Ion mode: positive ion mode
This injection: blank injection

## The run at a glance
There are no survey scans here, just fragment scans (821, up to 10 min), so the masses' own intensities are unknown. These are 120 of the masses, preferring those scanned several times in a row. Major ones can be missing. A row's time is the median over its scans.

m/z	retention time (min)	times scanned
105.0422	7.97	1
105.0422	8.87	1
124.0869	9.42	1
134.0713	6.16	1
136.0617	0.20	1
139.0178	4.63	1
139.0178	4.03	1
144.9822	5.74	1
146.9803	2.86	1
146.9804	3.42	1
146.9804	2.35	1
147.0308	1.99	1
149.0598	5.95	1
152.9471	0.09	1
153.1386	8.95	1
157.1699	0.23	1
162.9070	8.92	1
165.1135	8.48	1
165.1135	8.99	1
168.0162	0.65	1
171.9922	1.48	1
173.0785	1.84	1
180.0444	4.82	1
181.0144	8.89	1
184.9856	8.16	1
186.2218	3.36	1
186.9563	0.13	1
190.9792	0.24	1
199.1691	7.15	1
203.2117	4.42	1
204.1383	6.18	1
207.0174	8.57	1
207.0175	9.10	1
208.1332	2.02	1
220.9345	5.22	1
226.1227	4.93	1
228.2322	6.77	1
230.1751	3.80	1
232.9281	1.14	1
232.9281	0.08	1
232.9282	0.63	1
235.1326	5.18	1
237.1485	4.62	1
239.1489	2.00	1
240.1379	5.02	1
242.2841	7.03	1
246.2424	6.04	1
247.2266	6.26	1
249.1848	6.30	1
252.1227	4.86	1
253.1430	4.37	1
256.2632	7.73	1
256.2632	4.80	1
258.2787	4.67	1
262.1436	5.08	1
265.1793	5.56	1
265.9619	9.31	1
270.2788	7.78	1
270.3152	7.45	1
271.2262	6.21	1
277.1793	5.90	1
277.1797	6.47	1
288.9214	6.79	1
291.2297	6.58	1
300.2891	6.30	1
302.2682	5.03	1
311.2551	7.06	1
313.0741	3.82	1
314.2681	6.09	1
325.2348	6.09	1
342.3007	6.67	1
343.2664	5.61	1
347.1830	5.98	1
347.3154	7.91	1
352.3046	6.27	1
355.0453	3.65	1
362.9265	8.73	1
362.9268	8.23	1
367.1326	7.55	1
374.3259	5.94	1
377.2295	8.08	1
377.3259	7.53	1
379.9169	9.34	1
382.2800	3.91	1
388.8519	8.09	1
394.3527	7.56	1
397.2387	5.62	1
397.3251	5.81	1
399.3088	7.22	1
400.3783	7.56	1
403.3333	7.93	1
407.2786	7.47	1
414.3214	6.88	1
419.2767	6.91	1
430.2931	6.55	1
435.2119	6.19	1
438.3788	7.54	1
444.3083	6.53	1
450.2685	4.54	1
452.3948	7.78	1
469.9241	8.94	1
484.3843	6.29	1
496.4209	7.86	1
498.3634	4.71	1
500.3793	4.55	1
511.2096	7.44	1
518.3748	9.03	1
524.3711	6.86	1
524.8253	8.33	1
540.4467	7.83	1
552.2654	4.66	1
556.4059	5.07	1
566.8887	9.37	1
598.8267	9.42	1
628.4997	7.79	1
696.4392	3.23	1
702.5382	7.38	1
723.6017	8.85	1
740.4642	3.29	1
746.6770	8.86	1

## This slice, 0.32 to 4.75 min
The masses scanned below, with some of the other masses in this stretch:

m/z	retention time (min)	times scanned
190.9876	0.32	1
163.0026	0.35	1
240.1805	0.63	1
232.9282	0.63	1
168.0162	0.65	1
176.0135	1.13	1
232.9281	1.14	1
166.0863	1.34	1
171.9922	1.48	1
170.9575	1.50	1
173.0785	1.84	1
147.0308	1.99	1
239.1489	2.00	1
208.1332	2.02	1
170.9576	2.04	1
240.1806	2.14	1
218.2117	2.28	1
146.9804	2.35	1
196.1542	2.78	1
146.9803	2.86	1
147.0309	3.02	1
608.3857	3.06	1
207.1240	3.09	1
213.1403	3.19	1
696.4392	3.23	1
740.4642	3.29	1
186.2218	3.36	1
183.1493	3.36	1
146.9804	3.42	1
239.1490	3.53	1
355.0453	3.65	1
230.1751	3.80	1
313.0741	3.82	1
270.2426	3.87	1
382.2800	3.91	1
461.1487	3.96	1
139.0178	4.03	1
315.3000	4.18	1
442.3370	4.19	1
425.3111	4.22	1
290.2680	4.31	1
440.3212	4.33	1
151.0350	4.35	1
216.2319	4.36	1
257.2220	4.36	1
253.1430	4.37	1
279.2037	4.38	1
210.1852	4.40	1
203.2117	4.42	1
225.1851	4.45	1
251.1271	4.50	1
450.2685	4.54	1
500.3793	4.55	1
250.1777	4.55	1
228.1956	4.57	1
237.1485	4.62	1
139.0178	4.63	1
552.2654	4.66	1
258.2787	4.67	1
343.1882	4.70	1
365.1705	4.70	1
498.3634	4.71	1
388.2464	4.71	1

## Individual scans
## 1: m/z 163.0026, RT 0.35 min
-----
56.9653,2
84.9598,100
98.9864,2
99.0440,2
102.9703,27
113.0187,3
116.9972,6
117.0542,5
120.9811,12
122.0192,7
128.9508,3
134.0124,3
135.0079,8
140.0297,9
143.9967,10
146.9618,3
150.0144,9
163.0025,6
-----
Reads as inorganic or metal-containing ion. Estimated probability 0.80.

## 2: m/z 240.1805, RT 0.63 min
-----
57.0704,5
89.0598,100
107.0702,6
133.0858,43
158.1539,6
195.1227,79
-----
Ion C10H26NO5+, likely [M+NH4]+ of C10H22O5; structure open. Estimated probability 0.94. Class: Organooxygen compounds.
Peak formulas, by exact mass:
  195.1227 = C8H19O5+ (loss of C2H7N)
  158.1539 = C9H20NO+
  107.0702 = C4H11O3+
  89.0598 = C4H9O2+
  57.0704 = C4H9+
Chance of each structure for C10H22O5 [M+NH4]+:
  50% 3,6,9,12-Tetraoxatetradecan-1-ol, CCOCCOCCOCCOCCO
  50% not listed

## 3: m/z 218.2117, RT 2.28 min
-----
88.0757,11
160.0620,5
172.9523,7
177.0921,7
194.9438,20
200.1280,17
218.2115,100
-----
Tentative composition C12H28NO2+.

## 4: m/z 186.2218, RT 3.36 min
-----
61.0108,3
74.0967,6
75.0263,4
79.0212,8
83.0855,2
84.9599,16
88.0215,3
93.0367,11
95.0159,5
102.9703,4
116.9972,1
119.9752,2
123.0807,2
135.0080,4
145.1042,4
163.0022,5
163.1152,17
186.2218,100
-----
Tentative composition C12H28N+. This spectrum alone may not be enough to confirm it.

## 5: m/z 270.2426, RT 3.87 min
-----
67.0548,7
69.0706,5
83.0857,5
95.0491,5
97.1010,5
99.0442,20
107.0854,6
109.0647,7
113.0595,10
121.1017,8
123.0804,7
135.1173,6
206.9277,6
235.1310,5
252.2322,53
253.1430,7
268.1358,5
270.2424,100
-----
Ion C16H32NO2+, likely [M+H]+ of C16H31NO2; structure open. Estimated probability 0.73.
Peak formulas, by exact mass:
  270.2424 = C16H32NO2+ (precursor)
  252.2322 = C16H30NO+ (loss of H2O)
  135.1173 = C10H15+
  123.0804 = C8H11O+
  121.1017 = C9H13+
  113.0595 = C6H9O2+
  109.0647 = C7H9O+
  107.0854 = C8H11+
  99.0442 = C5H7O2+
  97.1010 = C7H13+
  95.0491 = C6H7O+
  83.0857 = C6H11+
  69.0706 = C5H9+
  67.0548 = C5H7+

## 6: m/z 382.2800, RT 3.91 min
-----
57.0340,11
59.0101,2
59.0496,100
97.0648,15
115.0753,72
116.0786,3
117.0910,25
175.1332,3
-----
Ion C18H40NO7+, likely [M+NH4]+ of C18H36O7; structure open. Estimated probability 0.98. Class: Organooxygen compounds.
Peak formulas, by exact mass:
  117.0910 = C6H13O2+
  115.0753 = C6H11O2+
  97.0648 = C6H9O+
  59.0496 = C3H7O+
  57.0340 = C3H5O+

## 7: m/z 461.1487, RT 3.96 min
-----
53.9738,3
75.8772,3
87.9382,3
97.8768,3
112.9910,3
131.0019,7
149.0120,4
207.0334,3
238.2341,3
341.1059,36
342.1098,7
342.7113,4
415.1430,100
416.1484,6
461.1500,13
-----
Candidate ion formulas, none certain: C21H25N4O6S+ 0.27; C23H26ClN2O6+ 0.09. Precursor loses CH2O2 to 415.1430.

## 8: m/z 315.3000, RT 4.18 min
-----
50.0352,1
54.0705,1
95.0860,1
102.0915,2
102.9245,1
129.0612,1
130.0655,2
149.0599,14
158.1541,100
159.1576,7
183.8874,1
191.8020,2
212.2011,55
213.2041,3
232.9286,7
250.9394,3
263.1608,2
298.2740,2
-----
Tentative composition C18H39N2O2+. Estimated probability 0.70.
Peak formulas, by exact mass:
  212.2011 = C13H26NO+
  158.1541 = C9H20NO+

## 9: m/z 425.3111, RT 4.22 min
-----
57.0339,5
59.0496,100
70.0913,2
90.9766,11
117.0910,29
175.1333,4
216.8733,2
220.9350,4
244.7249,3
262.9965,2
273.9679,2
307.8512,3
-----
Best structure, with high confidence: PPG (7), CC(O)COC(C)COC(C)COC(C)COC(C)COC(C)COC(C)CO (C21H44O8, [M+H]+). Estimated probability 0.95. Class: Organooxygen compounds.
Peak formulas, by exact mass:
  117.0910 = C6H13O2+
  59.0496 = C3H7O+
  57.0339 = C3H5O+
Chance of each structure for C21H44O8 [M+H]+:
  95% PPG (7), CC(O)COC(C)COC(C)COC(C)COC(C)COC(C)COC(C)CO
  5% not listed

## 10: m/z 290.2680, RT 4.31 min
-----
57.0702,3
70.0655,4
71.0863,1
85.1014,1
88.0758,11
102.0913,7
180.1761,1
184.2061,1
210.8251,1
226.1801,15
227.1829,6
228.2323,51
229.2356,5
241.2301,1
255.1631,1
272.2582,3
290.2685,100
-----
[M+H]+ of C16H35NO3; a weak lead is 2-[decyl-[2-(2-hydroxyethoxy)ethyl]amino]ethanol, CCCCCCCCCCN(CCO)CCOCCO or something close to it. Estimated probability 0.66. Class: Organonitrogen compounds.
Peak formulas, by exact mass:
  290.2685 = C16H36NO3+ (precursor)
  272.2582 = C16H34NO2+ (loss of H2O)
  228.2323 = C14H30NO+ (loss of C2H6O2)
  102.0913 = C5H12NO+
  88.0758 = C4H10NO+
  70.0655 = C4H8N+
  57.0702 = C4H9+

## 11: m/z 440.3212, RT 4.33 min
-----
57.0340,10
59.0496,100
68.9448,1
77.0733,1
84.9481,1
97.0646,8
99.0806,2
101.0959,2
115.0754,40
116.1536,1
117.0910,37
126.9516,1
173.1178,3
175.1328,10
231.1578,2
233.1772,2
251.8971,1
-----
Ion C21H46NO8+, likely [M+NH4]+ of C21H42O8; structure open. Estimated probability 1.00. Class: Organooxygen compounds.
Peak formulas, by exact mass:
  175.1328 = C9H19O3+
  117.0910 = C6H13O2+
  115.0754 = C6H11O2+
  97.0646 = C6H9O+
  59.0496 = C3H7O+
  57.0340 = C3H5O+
Chance of each structure for C21H42O8 [M+NH4]+:
  10% CC(O)COC(C)COC(C)COC(C)COC(C)COC(C)COCC1CO1 (in silico)
  3% CC(=O)COC(C)COC(C)COC(C)COC(C)COC(C)COC(C)CO (in silico)
  87% not listed

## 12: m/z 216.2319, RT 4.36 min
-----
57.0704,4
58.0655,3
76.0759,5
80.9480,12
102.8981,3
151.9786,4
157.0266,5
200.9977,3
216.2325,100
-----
Low-mass fragments fit 76.0759 C3H10NO+, 58.0655 C3H8N+, 57.0704 C4H9+.

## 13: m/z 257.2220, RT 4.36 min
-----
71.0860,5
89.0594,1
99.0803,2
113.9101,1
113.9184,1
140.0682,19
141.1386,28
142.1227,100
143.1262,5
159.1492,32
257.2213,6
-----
Ion C14H29N2O2+, likely [M+H]+ of C14H28N2O2; structure open. Estimated probability 0.98.
Peak formulas, by exact mass:
  257.2213 = C14H29N2O2+ (precursor)
  159.1492 = C8H19N2O+ (loss of C6H10O)
  142.1227 = C8H16NO+
  141.1386 = C8H17N2+
  71.0860 = C5H11+
Chance of each structure for C14H28N2O2 [M+H]+:
  48% N-[2-(hexanoylamino)ethyl]hexanamide, CCCCCC(=O)NCCNC(=O)CCCCC
  52% not listed

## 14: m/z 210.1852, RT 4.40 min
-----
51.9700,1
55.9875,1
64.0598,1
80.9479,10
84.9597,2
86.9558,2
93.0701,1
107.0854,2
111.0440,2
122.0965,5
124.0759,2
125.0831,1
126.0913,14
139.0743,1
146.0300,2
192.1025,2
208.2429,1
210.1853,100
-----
Ion formula C13H24NO+; adduct and structure open. Estimated probability 0.94.
Peak formulas, by exact mass:
  210.1853 = C13H24NO+ (precursor)
  126.0913 = C7H12NO+ (loss of C6H12)
  124.0759 = C7H10NO+ (loss of C6H14)
  122.0965 = C8H12N+ (loss of C5H12O)
  107.0854 = C8H11+
  93.0701 = C7H9+

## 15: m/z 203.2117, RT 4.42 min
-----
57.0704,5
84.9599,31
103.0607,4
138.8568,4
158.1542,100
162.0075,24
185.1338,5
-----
Tentative composition C11H27N2O+. Estimated probability 0.68.
Peak formulas, by exact mass:
  158.1542 = C9H20NO+ (loss of C2H7N)
  57.0704 = C4H9+

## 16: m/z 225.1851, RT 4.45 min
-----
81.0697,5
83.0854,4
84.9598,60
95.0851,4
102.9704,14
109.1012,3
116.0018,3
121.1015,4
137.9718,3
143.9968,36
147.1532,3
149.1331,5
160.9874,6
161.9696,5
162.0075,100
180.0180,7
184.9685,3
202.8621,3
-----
Tentative composition C14H25O2+. This spectrum alone may not be enough to confirm it. Some main peaks are unassigned, so the spectrum may be mixed.

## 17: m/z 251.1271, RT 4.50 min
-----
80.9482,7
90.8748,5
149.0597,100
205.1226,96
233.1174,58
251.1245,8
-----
Ion C14H19O4+, likely [M+H]+ of C14H18O4; structure open. Estimated probability 1.00.
Peak formulas, by exact mass:
  233.1174 = C14H17O3+ (loss of H2O)
  205.1226 = C13H17O2+ (loss of CH2O2)
  149.0597 = C9H9O2+
Chance of each structure for C14H18O4 [M+H]+:
  22% 5-(4-ethoxyphenyl)-3-methyl-5-oxopentanoic acid, CCOc1ccc(C(=O)CC(C)CC(=O)O)cc1
  17% 6-(4-ethoxyphenyl)-6-oxohexanoic acid, CCOc1ccc(C(=O)CCCCC(=O)O)cc1
  61% not listed

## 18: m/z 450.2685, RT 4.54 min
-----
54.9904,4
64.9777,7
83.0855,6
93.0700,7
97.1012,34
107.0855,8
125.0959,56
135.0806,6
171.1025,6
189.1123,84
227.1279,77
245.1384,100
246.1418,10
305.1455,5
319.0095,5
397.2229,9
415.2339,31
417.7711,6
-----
Tentative composition C21H40NO9+.
Peak formulas, by exact mass:
  415.2339 = C21H35O8+ (loss of H2O + NH3)
  397.2229 = C21H33O7+ (loss of 2 H2O + NH3)
  245.1384 = C12H21O5+
  227.1279 = C12H19O4+
  189.1123 = C9H17O4+
  171.1025 = C9H15O3+
  135.0806 = C9H11O+
  125.0959 = C8H13O+
  107.0855 = C8H11+
  97.1012 = C7H13+
  93.0700 = C7H9+
  83.0855 = C6H11+

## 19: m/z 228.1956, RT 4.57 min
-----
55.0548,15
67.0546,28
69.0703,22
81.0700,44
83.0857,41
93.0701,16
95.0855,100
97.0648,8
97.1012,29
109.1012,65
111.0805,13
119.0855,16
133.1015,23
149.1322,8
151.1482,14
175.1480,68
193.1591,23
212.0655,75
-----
Ion formula C13H26NO2+; adduct and structure open. Estimated probability 1.00.
Peak formulas, by exact mass:
  193.1591 = C13H21O+ (loss of H2O + NH3)
  175.1480 = C13H19+ (loss of 2 H2O + NH3)
  151.1482 = C11H19+ (loss of C2H7NO2)
  149.1322 = C11H17+
  133.1015 = C10H13+
  119.0855 = C9H11+
  111.0805 = C7H11O+
  109.1012 = C8H13+
  97.1012 = C7H13+
  97.0648 = C6H9O+
  95.0855 = C7H11+
  93.0701 = C7H9+
  83.0857 = C6H11+
  81.0700 = C6H9+
  69.0703 = C5H9+
  67.0546 = C5H7+
  55.0548 = C4H7+

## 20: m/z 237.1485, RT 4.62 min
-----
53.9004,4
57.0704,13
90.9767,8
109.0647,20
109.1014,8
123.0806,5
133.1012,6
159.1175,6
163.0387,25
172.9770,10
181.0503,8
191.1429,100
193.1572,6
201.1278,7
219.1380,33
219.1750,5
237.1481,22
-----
Ion C14H21O3+, likely [M+H]+ of C14H20O3; structure open. Estimated probability 0.71.
Peak formulas, by exact mass:
  237.1481 = C14H21O3+ (precursor)
  219.1380 = C14H19O2+ (loss of H2O)
  201.1278 = C14H17O+ (loss of 2 H2O)
  193.1572 = C13H21O+ (loss of CO2)
  191.1429 = C13H19O+ (loss of CH2O2)
  159.1175 = C12H15+ (loss of C2H6O3)
  133.1012 = C10H13+
  123.0806 = C8H11O+
  109.1014 = C8H13+
  109.0647 = C7H9O+
  57.0704 = C4H9+

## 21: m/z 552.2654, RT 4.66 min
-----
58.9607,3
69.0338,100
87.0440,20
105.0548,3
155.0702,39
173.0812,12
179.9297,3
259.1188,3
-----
Likely CC(O)CC(=O)OC(C)CC(=O)OC(C)CC(=O)OC(C)CC(=O)OC(C)CC(=O)OC(C)CC(=O)O (C24H38O13, [M+NH4]+). Estimated probability 0.79. Class: Carboxylic acids and derivatives.
Peak formulas, by exact mass:
  173.0812 = C8H13O4+
  155.0702 = C8H11O3+
  87.0440 = C4H7O2+
  69.0338 = C4H5O+
Chance of each structure for C24H38O13 [M+NH4]+:
  79% CC(O)CC(=O)OC(C)CC(=O)OC(C)CC(=O)OC(C)CC(=O)OC(C)CC(=O)OC(C)CC(=O)O
  21% not listed

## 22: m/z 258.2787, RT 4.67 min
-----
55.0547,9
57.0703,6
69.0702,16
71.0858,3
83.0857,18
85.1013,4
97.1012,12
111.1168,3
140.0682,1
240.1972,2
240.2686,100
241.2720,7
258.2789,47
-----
Ion C16H36NO+, likely [M+H]+ of C16H35NO; structure open. Estimated probability 0.99.
Peak formulas, by exact mass:
  258.2789 = C16H36NO+ (precursor)
  240.2686 = C16H34N+ (loss of H2O)
  97.1012 = C7H13+
  83.0857 = C6H11+
  69.0702 = C5H9+
  57.0703 = C4H9+
  55.0547 = C4H7+
Chance of each structure for C16H35NO [M+H]+:
  22% 1-aminohexadecan-2-ol, CCCCCCCCCCCCCCC(O)CN
  3% CCCCCCCCCCCCC(O)CCCN (in silico)
  75% not listed

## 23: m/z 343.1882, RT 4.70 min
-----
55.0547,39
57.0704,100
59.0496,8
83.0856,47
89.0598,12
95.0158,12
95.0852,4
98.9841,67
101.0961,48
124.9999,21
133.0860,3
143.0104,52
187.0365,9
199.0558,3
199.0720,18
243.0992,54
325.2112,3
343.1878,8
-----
Ion C14H32O7P+, likely [M+H]+ of C14H31O7P; structure open. Estimated probability 0.96. Class: Organic phosphoric acids and derivatives.
Peak formulas, by exact mass:
  343.1878 = C14H32O7P+ (precursor)
  243.0992 = C8H20O6P+
  199.0720 = C6H16O5P+
  187.0365 = C4H12O6P+
  143.0104 = C2H8O5P+
  124.9999 = C2H6O4P+
  101.0961 = C6H13O+
  98.9841 = H4O4P+
  89.0598 = C4H9O2+
  83.0856 = C6H11+
  59.0496 = C3H7O+
  57.0704 = C4H9+
  55.0547 = C4H7+

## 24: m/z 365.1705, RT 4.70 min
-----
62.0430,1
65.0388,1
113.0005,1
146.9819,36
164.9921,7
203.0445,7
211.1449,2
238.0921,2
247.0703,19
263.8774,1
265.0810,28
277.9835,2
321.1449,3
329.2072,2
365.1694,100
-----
Elutes with scan 23, and together they fit one molecule, C14H31O7P, as [M+H]+ there and [M+Na]+ here. Likely bis(2-butoxyethyl) 2-hydroxyethyl phosphate, CCCCOCCOP(=O)(OCCO)OCCOCCCC (C14H31O7P, [M+Na]+). Estimated probability 0.73.
Peak formulas, by exact mass:
  365.1694 = C14H31NaO7P+ (precursor)
  265.0810 = C8H19NaO6P+
  247.0703 = C8H17NaO5P+
  211.1449 = C9H24O3P+
  203.0445 = C6H13NaO4P+
  164.9921 = C2H7NaO5P+
  146.9819 = C2H5NaO4P+
Chance of each structure for C14H31O7P [M+Na]+:
  73% bis(2-butoxyethyl) 2-hydroxyethyl phosphate, CCCCOCCOP(=O)(OCCO)OCCOCCCC
  27% not listed

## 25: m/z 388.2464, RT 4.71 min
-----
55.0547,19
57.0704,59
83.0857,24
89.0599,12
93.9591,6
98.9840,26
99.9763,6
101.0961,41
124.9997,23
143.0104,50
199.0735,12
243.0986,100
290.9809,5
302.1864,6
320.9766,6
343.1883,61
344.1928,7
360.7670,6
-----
Ion C16H39NO7P+, likely [M+NH4]+ of C16H35O7P; structure open. Estimated probability 0.75.
Peak formulas, by exact mass:
  343.1883 = C14H32O7P+ (loss of C2H7N)
  302.1864 = C15H29NO3P+
  243.0986 = C8H20O6P+
  199.0735 = C6H16O5P+
  143.0104 = C2H8O5P+
  124.9997 = C2H6O4P+
  101.0961 = C6H13O+
  98.9840 = H4O4P+
  89.0599 = C4H9O2+
  83.0857 = C6H11+
  57.0704 = C4H9+
  55.0547 = C4H7+

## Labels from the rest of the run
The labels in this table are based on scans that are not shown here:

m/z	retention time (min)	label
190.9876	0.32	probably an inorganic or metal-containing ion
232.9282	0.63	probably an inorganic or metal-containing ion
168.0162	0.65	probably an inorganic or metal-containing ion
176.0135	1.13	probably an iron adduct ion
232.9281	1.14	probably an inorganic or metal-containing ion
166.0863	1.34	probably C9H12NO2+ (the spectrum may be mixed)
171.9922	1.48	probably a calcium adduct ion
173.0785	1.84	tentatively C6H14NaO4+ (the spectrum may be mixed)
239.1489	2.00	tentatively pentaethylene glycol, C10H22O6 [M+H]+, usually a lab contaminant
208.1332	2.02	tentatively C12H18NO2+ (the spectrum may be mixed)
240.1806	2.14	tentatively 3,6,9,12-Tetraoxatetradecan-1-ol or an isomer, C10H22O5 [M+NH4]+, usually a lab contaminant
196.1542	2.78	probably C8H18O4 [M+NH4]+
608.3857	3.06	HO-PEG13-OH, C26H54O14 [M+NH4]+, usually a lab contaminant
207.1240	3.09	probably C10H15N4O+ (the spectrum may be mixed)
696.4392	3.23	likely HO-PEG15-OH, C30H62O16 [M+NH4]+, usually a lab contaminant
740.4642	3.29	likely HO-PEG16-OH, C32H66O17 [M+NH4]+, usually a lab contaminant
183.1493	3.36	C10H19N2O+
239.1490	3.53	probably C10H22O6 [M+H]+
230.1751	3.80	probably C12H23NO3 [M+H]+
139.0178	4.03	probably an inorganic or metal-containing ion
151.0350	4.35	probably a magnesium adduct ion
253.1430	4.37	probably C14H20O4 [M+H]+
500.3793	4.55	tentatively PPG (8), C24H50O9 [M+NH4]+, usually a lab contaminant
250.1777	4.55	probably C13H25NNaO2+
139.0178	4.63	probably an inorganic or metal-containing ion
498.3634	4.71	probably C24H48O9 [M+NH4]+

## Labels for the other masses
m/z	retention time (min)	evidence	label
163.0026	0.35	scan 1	probably an inorganic or metal-containing ion
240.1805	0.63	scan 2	probably C10H22O5 [M+NH4]+
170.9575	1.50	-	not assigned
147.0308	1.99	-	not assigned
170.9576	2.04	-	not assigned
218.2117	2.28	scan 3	tentatively C12H28NO2+
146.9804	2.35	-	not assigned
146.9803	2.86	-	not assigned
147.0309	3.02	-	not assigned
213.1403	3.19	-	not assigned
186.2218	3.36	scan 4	tentatively C12H28N+
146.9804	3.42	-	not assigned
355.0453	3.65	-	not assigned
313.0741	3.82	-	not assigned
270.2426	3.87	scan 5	probably C16H31NO2 [M+H]+
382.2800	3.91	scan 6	probably C18H36O7 [M+NH4]+
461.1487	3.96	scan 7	not assigned
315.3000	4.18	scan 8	tentatively C18H39N2O2+
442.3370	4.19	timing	probably [M+NH4]+ of the molecule that gives 425.3111 (PPG (7)), usually a lab contaminant
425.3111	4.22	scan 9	PPG (7), C21H44O8 [M+H]+, usually a lab contaminant
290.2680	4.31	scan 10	tentatively 2-[decyl-[2-(2-hydroxyethoxy)ethyl]amino]ethanol or an isomer, C16H35NO3 [M+H]+, usually a lab contaminant
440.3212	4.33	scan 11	probably C21H42O8 [M+NH4]+
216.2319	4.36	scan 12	not assigned
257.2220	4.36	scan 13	probably C14H28N2O2 [M+H]+
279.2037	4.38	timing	probably [M+Na]+ of the molecule that gives 257.2220 (C14H28N2O2)
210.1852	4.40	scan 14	C13H24NO+
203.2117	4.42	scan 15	tentatively C11H27N2O+
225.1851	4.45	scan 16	tentatively C14H25O2+ (the spectrum may be mixed)
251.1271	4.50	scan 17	probably C14H18O4 [M+H]+
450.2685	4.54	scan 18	tentatively C21H40NO9+
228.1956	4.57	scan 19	C13H26NO2+
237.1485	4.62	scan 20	probably C14H20O3 [M+H]+
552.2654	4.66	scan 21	likely CC(O)CC(=O)OC(C)CC(=O)OC(C)CC(=O)OC(C)CC(=O)OC(C)CC(=O)OC(C)CC(=O)O, C24H38O13 [M+NH4]+, usually a lab contaminant
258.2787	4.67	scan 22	probably C16H35NO [M+H]+
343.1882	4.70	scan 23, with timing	probably [M+H]+ of the molecule that gives 365.1705 (likely bis(2-butoxyethyl) 2-hydroxyethyl phosphate), usually a lab contaminant
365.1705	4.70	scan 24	likely bis(2-butoxyethyl) 2-hydroxyethyl phosphate, C14H31O7P [M+Na]+, usually a lab contaminant
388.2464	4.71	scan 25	probably C16H35O7P [M+NH4]+

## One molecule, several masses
- At 4.22 min, 2 masses probably come from one molecule, PPG (7) (C21H44O8), usually a lab contaminant: 425.3111 [M+H]+ and 442.3370 [M+NH4]+.
- At 4.36 min, 2 masses probably come from one molecule, C14H28N2O2: 257.2220 [M+H]+ and 279.2037 [M+Na]+.
- At 4.70 min, 2 masses probably come from one molecule, likely bis(2-butoxyethyl) 2-hydroxyethyl phosphate (C14H31O7P), usually a lab contaminant: 365.1705 [M+Na]+ and 343.1882 [M+H]+.